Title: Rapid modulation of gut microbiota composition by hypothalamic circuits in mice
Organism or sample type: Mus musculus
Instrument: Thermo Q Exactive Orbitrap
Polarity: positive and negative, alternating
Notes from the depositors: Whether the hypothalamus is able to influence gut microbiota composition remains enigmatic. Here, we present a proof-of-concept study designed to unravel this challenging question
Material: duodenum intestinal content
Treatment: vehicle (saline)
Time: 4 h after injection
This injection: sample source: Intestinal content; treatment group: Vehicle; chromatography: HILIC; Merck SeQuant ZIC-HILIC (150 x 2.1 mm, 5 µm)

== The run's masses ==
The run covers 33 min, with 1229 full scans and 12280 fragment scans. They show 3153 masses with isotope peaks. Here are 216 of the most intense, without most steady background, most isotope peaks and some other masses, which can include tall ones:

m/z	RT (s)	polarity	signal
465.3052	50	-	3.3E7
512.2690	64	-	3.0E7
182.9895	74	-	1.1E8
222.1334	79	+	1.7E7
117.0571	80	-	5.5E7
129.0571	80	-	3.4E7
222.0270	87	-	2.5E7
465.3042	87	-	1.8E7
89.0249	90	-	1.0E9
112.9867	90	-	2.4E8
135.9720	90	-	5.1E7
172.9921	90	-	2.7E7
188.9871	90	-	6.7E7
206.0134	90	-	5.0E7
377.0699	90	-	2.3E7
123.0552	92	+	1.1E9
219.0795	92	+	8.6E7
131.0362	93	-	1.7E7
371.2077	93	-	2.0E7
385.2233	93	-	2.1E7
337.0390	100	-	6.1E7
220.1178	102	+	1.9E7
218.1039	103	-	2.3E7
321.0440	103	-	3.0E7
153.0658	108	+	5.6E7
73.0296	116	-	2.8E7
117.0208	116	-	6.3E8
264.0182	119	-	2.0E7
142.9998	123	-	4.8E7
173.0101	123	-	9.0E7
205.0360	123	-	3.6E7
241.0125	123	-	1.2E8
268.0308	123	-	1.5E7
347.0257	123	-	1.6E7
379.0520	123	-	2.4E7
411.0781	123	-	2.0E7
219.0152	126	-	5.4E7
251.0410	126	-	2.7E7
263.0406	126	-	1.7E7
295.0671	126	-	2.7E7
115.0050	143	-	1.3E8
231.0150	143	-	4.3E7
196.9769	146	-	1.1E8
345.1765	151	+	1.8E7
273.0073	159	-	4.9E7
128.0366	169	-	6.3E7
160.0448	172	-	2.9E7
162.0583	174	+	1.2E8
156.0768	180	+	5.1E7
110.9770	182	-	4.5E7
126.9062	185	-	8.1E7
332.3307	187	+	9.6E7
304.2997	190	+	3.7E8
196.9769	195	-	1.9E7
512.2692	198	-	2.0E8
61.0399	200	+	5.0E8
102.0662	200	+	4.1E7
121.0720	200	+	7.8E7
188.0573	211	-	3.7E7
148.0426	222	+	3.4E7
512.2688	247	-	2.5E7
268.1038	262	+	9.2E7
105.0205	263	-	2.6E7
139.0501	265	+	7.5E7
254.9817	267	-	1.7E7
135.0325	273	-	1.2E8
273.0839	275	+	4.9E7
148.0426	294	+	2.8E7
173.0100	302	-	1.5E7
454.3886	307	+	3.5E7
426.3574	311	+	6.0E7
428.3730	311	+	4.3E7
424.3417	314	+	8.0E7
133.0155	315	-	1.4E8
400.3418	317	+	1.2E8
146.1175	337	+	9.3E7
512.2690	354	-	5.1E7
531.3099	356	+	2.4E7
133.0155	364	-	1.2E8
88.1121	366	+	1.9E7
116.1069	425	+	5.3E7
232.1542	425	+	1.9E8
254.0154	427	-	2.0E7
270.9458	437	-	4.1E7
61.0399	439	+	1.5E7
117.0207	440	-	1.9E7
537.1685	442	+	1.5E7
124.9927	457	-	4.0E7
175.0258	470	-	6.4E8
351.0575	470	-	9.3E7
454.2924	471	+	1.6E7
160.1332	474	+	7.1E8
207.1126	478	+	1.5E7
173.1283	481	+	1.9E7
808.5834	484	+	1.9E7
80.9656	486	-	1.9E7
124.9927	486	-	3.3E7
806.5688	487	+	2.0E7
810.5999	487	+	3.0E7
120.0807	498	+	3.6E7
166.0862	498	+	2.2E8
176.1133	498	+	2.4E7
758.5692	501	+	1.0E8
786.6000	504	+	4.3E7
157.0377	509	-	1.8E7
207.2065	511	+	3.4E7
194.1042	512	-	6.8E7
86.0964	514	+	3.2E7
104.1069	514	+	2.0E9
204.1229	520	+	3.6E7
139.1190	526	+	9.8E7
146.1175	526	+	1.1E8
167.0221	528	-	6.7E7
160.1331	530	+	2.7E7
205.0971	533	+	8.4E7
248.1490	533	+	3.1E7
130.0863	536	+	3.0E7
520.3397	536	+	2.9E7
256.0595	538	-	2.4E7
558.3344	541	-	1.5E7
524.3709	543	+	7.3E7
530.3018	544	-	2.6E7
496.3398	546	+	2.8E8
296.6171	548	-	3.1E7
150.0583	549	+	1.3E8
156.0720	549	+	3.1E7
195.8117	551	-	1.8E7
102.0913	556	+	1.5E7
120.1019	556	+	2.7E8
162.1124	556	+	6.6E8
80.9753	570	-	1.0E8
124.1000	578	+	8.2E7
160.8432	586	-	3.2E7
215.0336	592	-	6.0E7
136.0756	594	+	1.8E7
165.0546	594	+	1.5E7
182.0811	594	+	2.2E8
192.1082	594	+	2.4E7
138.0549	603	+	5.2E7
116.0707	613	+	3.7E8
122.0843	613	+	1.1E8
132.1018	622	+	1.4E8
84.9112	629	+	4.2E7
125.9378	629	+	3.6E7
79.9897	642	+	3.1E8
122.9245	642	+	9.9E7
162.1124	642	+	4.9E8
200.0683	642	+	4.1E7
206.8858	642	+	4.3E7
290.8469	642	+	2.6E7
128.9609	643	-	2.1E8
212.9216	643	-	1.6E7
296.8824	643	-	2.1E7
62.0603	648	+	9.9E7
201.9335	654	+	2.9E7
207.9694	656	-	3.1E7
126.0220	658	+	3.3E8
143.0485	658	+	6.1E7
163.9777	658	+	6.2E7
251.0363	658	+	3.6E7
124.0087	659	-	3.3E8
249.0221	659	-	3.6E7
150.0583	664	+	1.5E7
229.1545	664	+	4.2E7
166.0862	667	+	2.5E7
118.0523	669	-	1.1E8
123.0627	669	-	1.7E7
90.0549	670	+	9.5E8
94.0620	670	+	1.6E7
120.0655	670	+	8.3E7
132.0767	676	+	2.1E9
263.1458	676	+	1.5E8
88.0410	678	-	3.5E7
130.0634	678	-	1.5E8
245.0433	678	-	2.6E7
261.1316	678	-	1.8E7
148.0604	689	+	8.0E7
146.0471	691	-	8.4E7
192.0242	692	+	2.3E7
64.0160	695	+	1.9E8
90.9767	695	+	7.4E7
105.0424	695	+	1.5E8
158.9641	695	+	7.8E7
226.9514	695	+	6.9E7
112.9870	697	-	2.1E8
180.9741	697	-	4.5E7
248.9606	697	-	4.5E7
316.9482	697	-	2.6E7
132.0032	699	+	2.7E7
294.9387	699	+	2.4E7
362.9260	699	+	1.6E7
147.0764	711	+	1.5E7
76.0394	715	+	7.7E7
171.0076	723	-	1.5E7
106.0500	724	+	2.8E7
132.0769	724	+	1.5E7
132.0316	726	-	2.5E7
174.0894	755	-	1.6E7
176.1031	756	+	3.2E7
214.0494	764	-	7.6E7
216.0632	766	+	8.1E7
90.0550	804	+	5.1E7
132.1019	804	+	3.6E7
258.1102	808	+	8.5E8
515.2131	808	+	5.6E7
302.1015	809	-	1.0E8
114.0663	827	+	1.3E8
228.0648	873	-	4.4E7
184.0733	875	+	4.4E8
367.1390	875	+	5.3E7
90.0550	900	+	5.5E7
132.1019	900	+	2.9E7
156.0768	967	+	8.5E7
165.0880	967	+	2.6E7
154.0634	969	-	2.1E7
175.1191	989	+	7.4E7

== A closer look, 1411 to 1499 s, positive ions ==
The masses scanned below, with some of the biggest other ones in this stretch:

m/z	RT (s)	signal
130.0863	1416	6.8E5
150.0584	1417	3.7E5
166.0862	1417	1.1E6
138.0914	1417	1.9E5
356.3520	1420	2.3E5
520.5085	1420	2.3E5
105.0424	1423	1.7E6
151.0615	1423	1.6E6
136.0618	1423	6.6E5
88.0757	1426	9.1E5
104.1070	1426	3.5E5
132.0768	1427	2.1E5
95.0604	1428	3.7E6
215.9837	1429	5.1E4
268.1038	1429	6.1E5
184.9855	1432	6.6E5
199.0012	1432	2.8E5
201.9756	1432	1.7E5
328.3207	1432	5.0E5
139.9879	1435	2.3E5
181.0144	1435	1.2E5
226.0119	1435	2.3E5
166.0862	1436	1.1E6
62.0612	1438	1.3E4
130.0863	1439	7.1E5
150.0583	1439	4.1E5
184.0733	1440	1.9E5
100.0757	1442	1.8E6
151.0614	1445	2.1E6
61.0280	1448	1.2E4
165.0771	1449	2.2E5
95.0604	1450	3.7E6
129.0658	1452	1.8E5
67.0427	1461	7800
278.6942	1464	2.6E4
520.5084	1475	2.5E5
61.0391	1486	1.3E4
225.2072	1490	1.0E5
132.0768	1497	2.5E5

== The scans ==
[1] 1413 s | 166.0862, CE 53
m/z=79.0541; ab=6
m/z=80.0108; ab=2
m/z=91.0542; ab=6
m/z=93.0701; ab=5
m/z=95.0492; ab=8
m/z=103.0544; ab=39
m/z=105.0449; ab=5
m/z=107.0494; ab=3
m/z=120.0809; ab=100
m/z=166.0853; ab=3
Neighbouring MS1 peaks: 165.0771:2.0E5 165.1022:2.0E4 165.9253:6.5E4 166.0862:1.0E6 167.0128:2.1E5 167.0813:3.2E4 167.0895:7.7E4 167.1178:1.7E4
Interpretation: C9H11NO2, seen as [M+H]+. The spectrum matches Phenylalanine, O=C(O)C(N)Cc1ccccc1 (MSI level 2).
Peak assignments:
- 79.0541: C6H7+ from *c1ccccc1
- 91.0542: C7H7+ benzyl/tropylium
- 93.0701: C7H9+ from *Cc1ccccc1
- 95.0492: C6H7O+ loss of C3H5NO
- 103.0544: C8H7+ loss of CH5NO2
- 107.0494: C7H7O+ loss of C2H5NO
- 120.0809: C8H10N+ phenylalanine immonium
- 166.0853: C9H12NO2+ precursor

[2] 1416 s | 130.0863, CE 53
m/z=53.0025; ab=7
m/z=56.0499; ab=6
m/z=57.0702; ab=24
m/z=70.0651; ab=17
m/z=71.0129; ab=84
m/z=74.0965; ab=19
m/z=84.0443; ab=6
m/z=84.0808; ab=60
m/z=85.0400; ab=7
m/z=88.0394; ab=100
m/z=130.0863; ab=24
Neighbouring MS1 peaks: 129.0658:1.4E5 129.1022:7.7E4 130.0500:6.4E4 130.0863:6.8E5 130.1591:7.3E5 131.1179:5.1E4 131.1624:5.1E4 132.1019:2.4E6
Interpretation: Likely formula C6H11NO2 ([M+H]+, ion C6H12NO2+). Estimated probability 0.98. Likely class: Carboxylic acids and derivatives.
Possible structures for C6H11NO2 [M+H]+ (probability):
- Pipecolic acid, O=C(O)C1CCCCN1 (33%)
- 2-iminohexanoic acid, CCCCC(=N)C(=O)O (4%)
- something else (63%)
Peak assignments:
- 53.0025: C3HO+
- 56.0499: C3H6N+ loss of C3H6O2
- 57.0702: C4H9+ loss of C2H3NO2
- 70.0651: C4H8N+ loss of C2H4O2
- 71.0129: C3H3O2+ loss of C3H9N
- 74.0965: C4H12N+ loss of C2O2
- 84.0443: C4H6NO+ loss of C2H6O
- 84.0808: C5H10N+ loss of CH2O2
- 88.0394: C3H6NO2+ loss of C3H6
- 130.0863: C6H12NO2+ precursor

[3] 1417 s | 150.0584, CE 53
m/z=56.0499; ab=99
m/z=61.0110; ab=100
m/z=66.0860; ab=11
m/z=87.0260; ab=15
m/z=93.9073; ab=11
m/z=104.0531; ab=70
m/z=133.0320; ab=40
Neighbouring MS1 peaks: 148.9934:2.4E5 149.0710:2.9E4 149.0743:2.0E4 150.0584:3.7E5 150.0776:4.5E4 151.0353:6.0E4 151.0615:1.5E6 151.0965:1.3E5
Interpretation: Putatively Methionine (C5H11NO2S, [M+H]+): CSCCC(N)C(=O)O. (Organic acids and derivatives / Carboxylic acids and derivatives).
Peak assignments:
- 56.0499: C3H6N+ loss of C2H6O2S
- 61.0110: C2H5S+ loss of C3H7NO2
- 87.0260: C4H7S+ loss of CH5NO2
- 104.0531: C4H10NS+ loss of CH2O2
- 133.0320: C5H9O2S+ loss of NH3

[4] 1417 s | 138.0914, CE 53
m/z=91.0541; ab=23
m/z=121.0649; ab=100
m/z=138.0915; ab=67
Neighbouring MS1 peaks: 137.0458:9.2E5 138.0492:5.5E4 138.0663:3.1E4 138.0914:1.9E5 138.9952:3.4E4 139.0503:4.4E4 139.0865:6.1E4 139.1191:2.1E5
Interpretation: Composition C8H12NO+; not identified further. Estimated probability 1.00.
Peak assignments:
- 91.0541: C7H7+ loss of CH5NO
- 121.0649: C8H9O+ loss of NH3
- 138.0915: C8H12NO+ precursor

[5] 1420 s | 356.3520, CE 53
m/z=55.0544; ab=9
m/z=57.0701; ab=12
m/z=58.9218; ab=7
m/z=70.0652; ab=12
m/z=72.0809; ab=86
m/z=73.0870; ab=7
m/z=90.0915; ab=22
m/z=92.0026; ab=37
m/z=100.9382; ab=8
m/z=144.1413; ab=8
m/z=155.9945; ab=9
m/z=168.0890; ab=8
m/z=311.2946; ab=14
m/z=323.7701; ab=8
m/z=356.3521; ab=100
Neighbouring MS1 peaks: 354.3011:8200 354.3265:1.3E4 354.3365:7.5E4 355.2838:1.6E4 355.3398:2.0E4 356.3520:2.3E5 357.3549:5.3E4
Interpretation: Likely formula C22H45NO2 ([M+H]+, ion C22H46NO2+). Estimated probability 0.94.
Possible structures for C22H45NO2 [M+H]+ (probability):
- 2-(dimethylamino)ethyl octadecanoate, CCCCCCCCCCCCCCCCCC(=O)OCCN(C)C (28%)
- 1-(dimethylamino)ethyl octadecanoate, CCCCCCCCCCCCCCCCCC(=O)OC(C)N(C)C (4%)
- something else (68%)
Peak assignments:
- 55.0544: C4H7+
- 57.0701: C4H9+
- 70.0652: C4H8N+
- 72.0809: C4H10N+
- 90.0915: C4H12NO+
- 311.2946: C20H39O2+ loss of C2H7N
- 356.3521: C22H46NO2+ precursor

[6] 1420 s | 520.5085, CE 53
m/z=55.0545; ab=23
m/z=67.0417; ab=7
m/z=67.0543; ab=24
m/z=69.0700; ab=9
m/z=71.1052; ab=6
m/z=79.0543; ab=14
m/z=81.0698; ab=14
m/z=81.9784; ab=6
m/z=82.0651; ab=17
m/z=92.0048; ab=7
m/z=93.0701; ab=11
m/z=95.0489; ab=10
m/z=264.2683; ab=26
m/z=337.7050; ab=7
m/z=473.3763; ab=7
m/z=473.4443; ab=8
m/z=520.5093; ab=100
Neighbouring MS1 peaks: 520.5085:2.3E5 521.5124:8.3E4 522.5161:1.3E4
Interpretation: [M+H-H2O]+ of Cer 18:1;O2/16:0, C34H67NO3 (rule-based lipid annotation).
Peak assignments:
- 55.0545: C4H7+
- 67.0543: C5H7+
- 69.0700: C5H9+
- 79.0543: C6H7+
- 81.0698: C6H9+
- 82.0651: C5H8N+
- 93.0701: C7H9+
- 95.0489: C6H7O+
- 264.2683: C18H34N+
- 520.5093: C34H66NO2+ precursor

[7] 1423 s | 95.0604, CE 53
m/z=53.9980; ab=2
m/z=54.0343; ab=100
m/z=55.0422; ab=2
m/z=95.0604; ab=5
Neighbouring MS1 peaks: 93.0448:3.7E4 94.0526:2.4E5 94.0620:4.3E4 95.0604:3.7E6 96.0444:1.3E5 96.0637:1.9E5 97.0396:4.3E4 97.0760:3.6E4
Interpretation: Composition C5H7N2+; not identified further. Estimated probability 1.00.
Peak assignments:
- 54.0343: C3H4N+ loss of C2H3N
- 95.0604: C5H7N2+ precursor

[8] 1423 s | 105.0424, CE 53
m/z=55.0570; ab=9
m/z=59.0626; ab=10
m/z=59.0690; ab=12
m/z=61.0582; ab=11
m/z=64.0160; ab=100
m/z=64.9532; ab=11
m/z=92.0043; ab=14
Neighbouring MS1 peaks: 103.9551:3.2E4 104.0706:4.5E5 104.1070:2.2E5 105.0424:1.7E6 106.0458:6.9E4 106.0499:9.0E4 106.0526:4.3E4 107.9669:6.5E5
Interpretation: Composition C4H6N2Na+; not identified further. Another ion of the same compound would help confirm this. Estimated probability 0.92.
Peak assignments:
- 64.0160: C2H3NNa+ loss of C2H3N

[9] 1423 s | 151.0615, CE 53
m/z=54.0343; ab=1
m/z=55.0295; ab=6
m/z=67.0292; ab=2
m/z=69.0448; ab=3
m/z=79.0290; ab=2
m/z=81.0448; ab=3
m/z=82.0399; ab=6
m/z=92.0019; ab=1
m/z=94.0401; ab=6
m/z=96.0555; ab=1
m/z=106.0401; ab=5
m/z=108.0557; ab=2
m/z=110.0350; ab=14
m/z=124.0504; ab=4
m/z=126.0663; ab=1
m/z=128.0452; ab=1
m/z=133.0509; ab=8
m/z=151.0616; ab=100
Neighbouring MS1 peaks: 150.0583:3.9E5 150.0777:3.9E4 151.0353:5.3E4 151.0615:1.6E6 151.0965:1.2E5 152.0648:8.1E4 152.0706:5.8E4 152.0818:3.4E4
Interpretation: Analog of Hypoxanthine (O=c1[nH]cnc2[nH]cnc12); mass difference +14.0157, +CH2. Formula C6H6N4O, [M+H]+. Treat the relationship as a lead only.
Peak assignments:
- 54.0343: C3H4N+ loss of C3H3N3O
- 55.0295: C2H3N2+ loss of C4H4N2O
- 67.0292: C3H3N2+ loss of C3H4N2O
- 69.0448: C3H5N2+ loss of C3H2N2O
- 79.0290: C4H3N2+ loss of C2H4N2O
- 81.0448: C4H5N2+ loss of C2H2N2O
- 82.0399: C3H4N3+ loss of C3H3NO
- 94.0401: C4H4N3+ loss of C2H3NO
- 96.0555: C4H6N3+ loss of C2HNO
- 106.0401: C5H4N3+ loss of CH3NO
- 108.0557: C5H6N3+ loss of HNCO
- 110.0350: C4H4N3O+ loss of C2H3N
- 124.0504: C5H6N3O+ loss of HCN
- 133.0509: C6H5N4+ loss of H2O
- 151.0616: C6H7N4O+ precursor

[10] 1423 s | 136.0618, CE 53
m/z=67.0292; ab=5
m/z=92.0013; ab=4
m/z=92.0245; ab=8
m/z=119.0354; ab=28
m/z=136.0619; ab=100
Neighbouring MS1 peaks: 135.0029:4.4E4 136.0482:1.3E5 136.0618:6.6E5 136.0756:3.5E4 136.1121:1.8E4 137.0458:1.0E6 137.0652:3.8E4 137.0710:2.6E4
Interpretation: Composition C5H6N5+; not identified further. Estimated probability 1.00.
Peak assignments:
- 67.0292: C3H3N2+ loss of C2H3N3
- 92.0245: C4H2N3+ loss of CH4N2
- 119.0354: C5H3N4+ loss of NH3
- 136.0619: C5H6N5+ precursor

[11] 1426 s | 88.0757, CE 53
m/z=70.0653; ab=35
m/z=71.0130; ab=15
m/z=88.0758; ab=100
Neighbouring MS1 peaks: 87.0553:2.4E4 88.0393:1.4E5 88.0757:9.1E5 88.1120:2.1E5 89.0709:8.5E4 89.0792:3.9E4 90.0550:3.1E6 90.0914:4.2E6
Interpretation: Likely formula C4H9NO ([M+H]+, ion C4H10NO+). Estimated probability 0.97.
Possible structures for C4H9NO [M+H]+ (probability):
- 2-(1-Aziridinyl)ethanol, OCCN1CC1 (10%)
- Morpholine, C1COCCN1 (5%)
- pyrrolidin-3-ol, OC1CCNC1 (4%)
- something else (81%)
Peak assignments:
- 70.0653: C4H8N+ loss of H2O
- 88.0758: C4H10NO+ precursor

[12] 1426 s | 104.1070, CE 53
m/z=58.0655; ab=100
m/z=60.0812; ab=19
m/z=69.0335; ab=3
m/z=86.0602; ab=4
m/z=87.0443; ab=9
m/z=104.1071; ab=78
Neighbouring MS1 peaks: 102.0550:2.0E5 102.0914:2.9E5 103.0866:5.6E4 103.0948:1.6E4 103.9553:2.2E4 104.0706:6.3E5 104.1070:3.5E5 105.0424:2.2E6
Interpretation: Composition C5H14NO+; not identified further. Estimated probability 1.00.
Peak assignments:
- 58.0655: C3H8N+ loss of C2H6O
- 60.0812: C3H10N+ loss of C2H4O
- 104.1071: C5H14NO+ precursor

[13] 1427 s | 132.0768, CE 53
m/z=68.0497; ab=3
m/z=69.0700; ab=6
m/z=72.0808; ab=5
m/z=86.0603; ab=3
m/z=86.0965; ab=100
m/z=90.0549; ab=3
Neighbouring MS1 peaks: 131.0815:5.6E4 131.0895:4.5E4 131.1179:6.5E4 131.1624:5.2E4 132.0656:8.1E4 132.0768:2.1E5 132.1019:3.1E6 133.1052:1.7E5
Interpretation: Composition C4H10N3O2+; not identified further. Much of the strong signal is not assigned to this ion. The spectrum may be mixed.

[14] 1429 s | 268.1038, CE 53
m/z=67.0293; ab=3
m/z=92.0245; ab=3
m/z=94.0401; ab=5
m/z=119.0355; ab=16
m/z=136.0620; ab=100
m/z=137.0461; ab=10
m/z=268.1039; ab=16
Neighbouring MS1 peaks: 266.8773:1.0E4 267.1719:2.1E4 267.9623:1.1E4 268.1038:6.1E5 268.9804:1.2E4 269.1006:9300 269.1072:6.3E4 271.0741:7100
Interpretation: C10H13N5O4, seen as [M+H]+. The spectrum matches Adenosine, Nc1ncnc2c1ncn2C1OC(CO)C(O)C1O (MSI level 2). Compound class: Purine nucleosides.
Peak assignments:
- 67.0293: C3H3N2+
- 92.0245: C4H2N3+
- 94.0401: C4H4N3+
- 119.0355: C5H3N4+
- 136.0620: C5H6N5+ protonated adenine
- 137.0461: C5H5N4O+
- 268.1039: C10H14N5O4+ precursor

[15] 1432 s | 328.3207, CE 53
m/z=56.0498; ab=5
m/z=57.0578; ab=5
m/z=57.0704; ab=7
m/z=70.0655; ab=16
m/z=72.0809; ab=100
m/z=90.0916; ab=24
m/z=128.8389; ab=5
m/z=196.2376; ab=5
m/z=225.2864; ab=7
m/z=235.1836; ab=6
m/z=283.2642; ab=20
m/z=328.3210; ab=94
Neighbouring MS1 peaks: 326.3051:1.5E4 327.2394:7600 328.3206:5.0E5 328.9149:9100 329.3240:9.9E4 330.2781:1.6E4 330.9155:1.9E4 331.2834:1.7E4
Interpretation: Likely formula C20H41NO2 ([M+H]+, ion C20H42NO2+). Estimated probability 0.97. Likely class: Fatty Acyls.
Possible structures for C20H41NO2 [M+H]+ (probability):
- 2-(dimethylamino)ethyl hexadecanoate, CCCCCCCCCCCCCCCC(=O)OCCN(C)C (16%)
- 1-(dimethylamino)ethyl hexadecanoate, CCCCCCCCCCCCCCCC(=O)OC(C)N(C)C (9%)
- something else (75%)
Peak assignments:
- 56.0498: C3H6N+
- 57.0704: C4H9+
- 70.0655: C4H8N+
- 72.0809: C4H10N+
- 90.0916: C4H12NO+
- 283.2642: C18H35O2+ loss of C2H7N
- 328.3210: C20H42NO2+ precursor

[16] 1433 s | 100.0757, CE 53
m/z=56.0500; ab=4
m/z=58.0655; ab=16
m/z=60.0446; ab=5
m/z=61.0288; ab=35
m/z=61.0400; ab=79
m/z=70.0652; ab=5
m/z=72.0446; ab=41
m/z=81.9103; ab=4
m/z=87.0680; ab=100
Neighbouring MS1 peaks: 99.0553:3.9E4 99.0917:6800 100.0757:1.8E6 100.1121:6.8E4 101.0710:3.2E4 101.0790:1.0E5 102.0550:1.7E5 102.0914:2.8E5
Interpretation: Composition C5H10NO+; not identified further. Estimated probability 0.90.
Peak assignments:
- 58.0655: C3H8N+ loss of C2H2O
- 60.0446: C2H6NO+ loss of C3H4
- 70.0652: C4H8N+ loss of CH2O
- 72.0446: C3H6NO+ loss of C2H4

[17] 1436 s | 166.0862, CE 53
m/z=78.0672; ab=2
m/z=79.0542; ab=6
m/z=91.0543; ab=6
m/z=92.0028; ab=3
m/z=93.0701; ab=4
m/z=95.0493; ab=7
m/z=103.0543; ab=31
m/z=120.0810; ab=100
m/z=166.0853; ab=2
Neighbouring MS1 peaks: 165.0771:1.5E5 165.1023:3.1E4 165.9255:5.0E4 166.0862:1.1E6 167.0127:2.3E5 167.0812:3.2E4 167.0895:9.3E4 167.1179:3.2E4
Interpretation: Level 2: Phenylalanine | C9H11NO2 | [M+H]+ | NC(Cc1ccccc1)C(=O)O.
Peak assignments:
- 79.0542: C6H7+ from *c1ccccc1
- 91.0543: C7H7+ benzyl/tropylium
- 93.0701: C7H9+ from *Cc1ccccc1
- 95.0493: C6H7O+ loss of C3H5NO
- 103.0543: C8H7+ loss of CH5NO2
- 120.0810: C8H10N+ phenylalanine immonium
- 166.0853: C9H12NO2+ precursor

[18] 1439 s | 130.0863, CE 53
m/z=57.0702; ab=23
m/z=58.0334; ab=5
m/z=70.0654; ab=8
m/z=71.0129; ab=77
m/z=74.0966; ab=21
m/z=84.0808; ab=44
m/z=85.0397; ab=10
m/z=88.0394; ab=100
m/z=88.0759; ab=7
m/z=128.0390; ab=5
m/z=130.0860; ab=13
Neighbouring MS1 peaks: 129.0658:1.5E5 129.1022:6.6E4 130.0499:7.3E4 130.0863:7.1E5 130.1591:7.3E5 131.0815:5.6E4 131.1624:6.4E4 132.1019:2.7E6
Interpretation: Likely formula C6H11NO2 ([M+H]+, ion C6H12NO2+). Estimated probability 0.94.
Possible structures for C6H11NO2 [M+H]+ (probability):
- CC(C)NC(=O)C=CO (in silico) (9%)
- 3-propoxyprop-2-enamide, CCCOC=CC(N)=O (3%)
- 3-hydroxy-N-propylprop-2-enamide, CCCNC(=O)C=CO (3%)
- something else (85%)
Peak assignments:
- 57.0702: C4H9+ loss of C2H3NO2
- 70.0654: C4H8N+ loss of C2H4O2
- 71.0129: C3H3O2+ loss of C3H9N
- 74.0966: C4H12N+ loss of C2O2
- 84.0808: C5H10N+ loss of CH2O2
- 88.0394: C3H6NO2+ loss of C3H6
- 88.0759: C4H10NO+ loss of C2H2O
- 130.0860: C6H12NO2+ precursor

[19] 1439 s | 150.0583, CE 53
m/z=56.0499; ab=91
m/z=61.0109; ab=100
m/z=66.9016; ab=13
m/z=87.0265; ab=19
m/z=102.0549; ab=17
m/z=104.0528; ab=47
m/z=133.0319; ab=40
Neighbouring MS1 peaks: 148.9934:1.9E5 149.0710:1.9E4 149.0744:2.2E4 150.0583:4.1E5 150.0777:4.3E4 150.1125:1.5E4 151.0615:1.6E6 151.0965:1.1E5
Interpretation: [M+H]+ of Methionine (C5H11NO2S); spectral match. CSCCC(N)C(=O)O. Compound class: Organic acids and derivatives / Carboxylic acids and derivatives.
Peak assignments:
- 56.0499: C3H6N+ loss of C2H6O2S
- 61.0109: C2H5S+ loss of C3H7NO2
- 87.0265: C4H7S+ loss of CH5NO2
- 102.0549: C4H8NO2+ loss of CH4S
- 104.0528: C4H10NS+ loss of CH2O2
- 133.0319: C5H9O2S+ loss of NH3

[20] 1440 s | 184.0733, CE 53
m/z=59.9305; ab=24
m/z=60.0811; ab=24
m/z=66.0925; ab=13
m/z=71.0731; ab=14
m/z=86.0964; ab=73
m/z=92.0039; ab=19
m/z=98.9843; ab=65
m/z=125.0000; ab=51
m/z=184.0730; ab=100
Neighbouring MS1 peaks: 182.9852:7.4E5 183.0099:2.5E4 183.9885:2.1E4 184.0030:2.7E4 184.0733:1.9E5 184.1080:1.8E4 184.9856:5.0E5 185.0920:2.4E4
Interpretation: Composition C5H15NO4P+; not identified further. Estimated probability 1.00.
Peak assignments:
- 60.0811: C3H10N+
- 86.0964: C5H12N+ loss of H3PO4
- 98.9843: H4O4P+ loss of C5H11N
- 125.0000: C2H6O4P+ loss of C3H9N
- 184.0730: C5H15NO4P+ precursor

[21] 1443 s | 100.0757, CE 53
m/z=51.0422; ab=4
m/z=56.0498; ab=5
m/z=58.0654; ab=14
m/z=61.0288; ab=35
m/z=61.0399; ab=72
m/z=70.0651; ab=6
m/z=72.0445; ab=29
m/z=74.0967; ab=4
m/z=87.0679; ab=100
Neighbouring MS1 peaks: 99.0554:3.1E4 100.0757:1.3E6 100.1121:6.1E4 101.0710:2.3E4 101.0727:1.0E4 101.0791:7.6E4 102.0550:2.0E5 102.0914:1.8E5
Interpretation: Composition C5H10NO+; not identified further. Estimated probability 0.90.
Peak assignments:
- 56.0498: C3H6N+ loss of C2H4O
- 58.0654: C3H8N+ loss of C2H2O
- 70.0651: C4H8N+ loss of CH2O
- 72.0445: C3H6NO+ loss of C2H4

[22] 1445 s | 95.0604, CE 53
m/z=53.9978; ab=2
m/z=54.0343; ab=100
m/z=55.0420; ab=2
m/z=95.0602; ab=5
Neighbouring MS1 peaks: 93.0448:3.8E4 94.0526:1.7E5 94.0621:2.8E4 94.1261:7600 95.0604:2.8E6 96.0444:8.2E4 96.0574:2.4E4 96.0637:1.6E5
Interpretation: Composition C5H7N2+; not identified further. Estimated probability 1.00.
Peak assignments:
- 54.0343: C3H4N+ loss of C2H3N
- 95.0602: C5H7N2+ precursor

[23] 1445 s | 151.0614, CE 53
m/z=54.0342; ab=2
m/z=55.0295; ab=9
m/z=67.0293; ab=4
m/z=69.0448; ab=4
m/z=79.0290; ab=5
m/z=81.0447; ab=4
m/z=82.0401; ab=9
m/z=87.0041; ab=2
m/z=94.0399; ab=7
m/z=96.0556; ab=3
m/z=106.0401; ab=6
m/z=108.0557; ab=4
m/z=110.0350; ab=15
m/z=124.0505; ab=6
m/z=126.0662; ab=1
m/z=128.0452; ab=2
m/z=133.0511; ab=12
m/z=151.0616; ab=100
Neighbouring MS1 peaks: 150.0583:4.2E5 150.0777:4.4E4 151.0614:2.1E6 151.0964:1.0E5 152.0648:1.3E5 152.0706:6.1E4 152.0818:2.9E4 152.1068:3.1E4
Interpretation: Composition C6H7N4O+; not identified further. Estimated probability 1.00. Likely class: Imidazopyrimidines.
Peak assignments:
- 54.0342: C3H4N+ loss of C3H3N3O
- 55.0295: C2H3N2+ loss of C4H4N2O
- 67.0293: C3H3N2+ loss of C3H4N2O
- 69.0448: C3H5N2+ loss of C3H2N2O
- 79.0290: C4H3N2+ loss of C2H4N2O
- 81.0447: C4H5N2+ loss of C2H2N2O
- 82.0401: C3H4N3+ loss of C3H3NO
- 94.0399: C4H4N3+ loss of C2H3NO
- 96.0556: C4H6N3+ loss of C2HNO
- 106.0401: C5H4N3+ loss of CH3NO
- 108.0557: C5H6N3+ loss of HNCO
- 110.0350: C4H4N3O+ loss of C2H3N
- 124.0505: C5H6N3O+ loss of HCN
- 133.0511: C6H5N4+ loss of H2O
- 151.0616: C6H7N4O+ precursor

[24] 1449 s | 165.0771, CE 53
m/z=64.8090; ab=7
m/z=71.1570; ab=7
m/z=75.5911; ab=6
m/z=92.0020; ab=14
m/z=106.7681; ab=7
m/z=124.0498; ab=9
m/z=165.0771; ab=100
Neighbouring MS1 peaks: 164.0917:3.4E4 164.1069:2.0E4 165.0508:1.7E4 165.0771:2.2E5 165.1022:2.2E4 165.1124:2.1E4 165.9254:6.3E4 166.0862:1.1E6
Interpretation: Composition C7H9N4O+; not identified further. A better scan would help confirm this.

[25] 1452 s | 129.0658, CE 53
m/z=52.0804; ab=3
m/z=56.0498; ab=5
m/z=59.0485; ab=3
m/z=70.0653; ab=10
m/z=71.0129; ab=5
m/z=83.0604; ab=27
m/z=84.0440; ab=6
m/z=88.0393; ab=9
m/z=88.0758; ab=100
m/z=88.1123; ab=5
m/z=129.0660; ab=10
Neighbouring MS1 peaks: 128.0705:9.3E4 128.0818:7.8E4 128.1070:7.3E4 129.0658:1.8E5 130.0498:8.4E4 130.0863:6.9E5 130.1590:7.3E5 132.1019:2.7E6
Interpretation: Likely formula C5H8N2O2 ([M+H]+, ion C5H9N2O2+). Much of the strong signal is not assigned to this ion.

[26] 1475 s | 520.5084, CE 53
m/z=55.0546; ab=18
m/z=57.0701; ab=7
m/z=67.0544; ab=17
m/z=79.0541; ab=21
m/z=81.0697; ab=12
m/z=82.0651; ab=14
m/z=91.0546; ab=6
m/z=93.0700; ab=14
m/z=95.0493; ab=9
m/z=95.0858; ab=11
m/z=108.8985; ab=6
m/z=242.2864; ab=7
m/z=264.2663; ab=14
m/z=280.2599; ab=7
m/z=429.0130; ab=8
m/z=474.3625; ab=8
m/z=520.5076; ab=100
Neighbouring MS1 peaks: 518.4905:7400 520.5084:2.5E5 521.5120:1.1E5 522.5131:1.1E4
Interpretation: Tentatively the lipid Cer 34:1;O2 (C34H67NO3, [M+H-H2O]+). Estimated probability 0.65.
Peak assignments:
- 55.0546: C4H7+
- 57.0701: C4H9+
- 67.0544: C5H7+
- 79.0541: C6H7+
- 81.0697: C6H9+
- 82.0651: C5H8N+
- 91.0546: C7H7+
- 93.0700: C7H9+
- 95.0493: C6H7O+
- 95.0858: C7H11+
- 520.5076: C34H66NO2+ precursor

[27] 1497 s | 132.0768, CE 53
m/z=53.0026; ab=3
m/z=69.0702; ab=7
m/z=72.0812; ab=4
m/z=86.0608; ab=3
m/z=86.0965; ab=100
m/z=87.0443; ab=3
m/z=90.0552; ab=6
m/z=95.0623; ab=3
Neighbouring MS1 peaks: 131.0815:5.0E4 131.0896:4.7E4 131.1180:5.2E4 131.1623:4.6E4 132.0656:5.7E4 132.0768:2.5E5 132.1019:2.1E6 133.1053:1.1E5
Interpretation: Composition C4H10N3O2+; not identified further. Much of the strong signal is not assigned to this ion. The spectrum may be mixed.

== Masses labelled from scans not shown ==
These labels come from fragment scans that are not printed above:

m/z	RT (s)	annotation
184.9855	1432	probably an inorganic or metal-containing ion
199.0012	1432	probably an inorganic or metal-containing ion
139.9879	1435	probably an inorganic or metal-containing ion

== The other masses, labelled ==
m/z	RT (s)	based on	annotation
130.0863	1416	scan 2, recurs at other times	probably C6H11NO2 [M+H]+ (perhaps background, or a peak's tail)
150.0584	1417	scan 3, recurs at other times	putatively Methionine, C5H11NO2S [M+H]+ (perhaps background, or a peak's tail)
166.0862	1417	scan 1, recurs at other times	putatively Phenylalanine, C9H11NO2 [M+H]+ (perhaps background, or a peak's tail)
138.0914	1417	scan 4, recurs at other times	C8H12NO+ (perhaps background, or a peak's tail)
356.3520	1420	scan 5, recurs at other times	probably C22H45NO2 [M+H]+ (perhaps background, or a peak's tail)
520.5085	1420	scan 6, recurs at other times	Cer 18:1;O2/16:0, C34H67NO3 [M+H-H2O]+ (perhaps background, or a peak's tail)
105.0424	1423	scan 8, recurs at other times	probably C4H6N2Na+ (perhaps background, or a peak's tail)
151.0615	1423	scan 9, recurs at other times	probably C6H6N4O [M+H]+ (perhaps background, or a peak's tail)
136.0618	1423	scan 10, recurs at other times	C5H6N5+ (perhaps background, or a peak's tail)
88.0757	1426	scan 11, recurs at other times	probably C4H9NO [M+H]+ (perhaps background, or a peak's tail)
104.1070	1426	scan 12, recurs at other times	C5H14NO+ (perhaps background, or a peak's tail)
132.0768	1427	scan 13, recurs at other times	probably C4H10N3O2+ (the spectrum may be mixed) (perhaps background, or a peak's tail)
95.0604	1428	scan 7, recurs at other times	C5H7N2+ (perhaps background, or a peak's tail)
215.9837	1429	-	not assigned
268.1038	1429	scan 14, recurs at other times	putatively Adenosine, C10H13N5O4 [M+H]+ (perhaps background, or a peak's tail)
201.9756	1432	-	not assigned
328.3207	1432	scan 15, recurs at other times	probably C20H41NO2 [M+H]+ (perhaps background, or a peak's tail)
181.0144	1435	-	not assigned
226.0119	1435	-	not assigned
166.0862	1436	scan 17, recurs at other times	putatively Phenylalanine, C9H11NO2 [M+H]+ (perhaps background, or a peak's tail)
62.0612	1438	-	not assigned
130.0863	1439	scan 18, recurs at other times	probably C6H11NO2 [M+H]+ (perhaps background, or a peak's tail)
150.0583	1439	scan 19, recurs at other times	putatively Methionine, C5H11NO2S [M+H]+ (perhaps background, or a peak's tail)
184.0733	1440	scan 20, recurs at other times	C5H15NO4P+ (perhaps background, or a peak's tail)
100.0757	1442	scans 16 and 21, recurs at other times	C5H10NO+ (perhaps background, or a peak's tail)
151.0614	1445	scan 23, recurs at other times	C6H7N4O+ (perhaps background, or a peak's tail)
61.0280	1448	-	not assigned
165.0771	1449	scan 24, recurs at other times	probably C7H9N4O+ (perhaps background, or a peak's tail)
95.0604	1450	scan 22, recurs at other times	C5H7N2+ (perhaps background, or a peak's tail)
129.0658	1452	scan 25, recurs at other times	probably C5H8N2O2 [M+H]+ (the spectrum may be mixed) (perhaps background, or a peak's tail)
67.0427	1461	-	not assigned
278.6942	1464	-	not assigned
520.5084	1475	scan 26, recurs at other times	tentatively Cer 34:1;O2, C34H67NO3 [M+H-H2O]+ (perhaps background, or a peak's tail)
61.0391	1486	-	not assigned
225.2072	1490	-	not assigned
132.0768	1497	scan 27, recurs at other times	probably C4H10N3O2+ (the spectrum may be mixed) (perhaps background, or a peak's tail)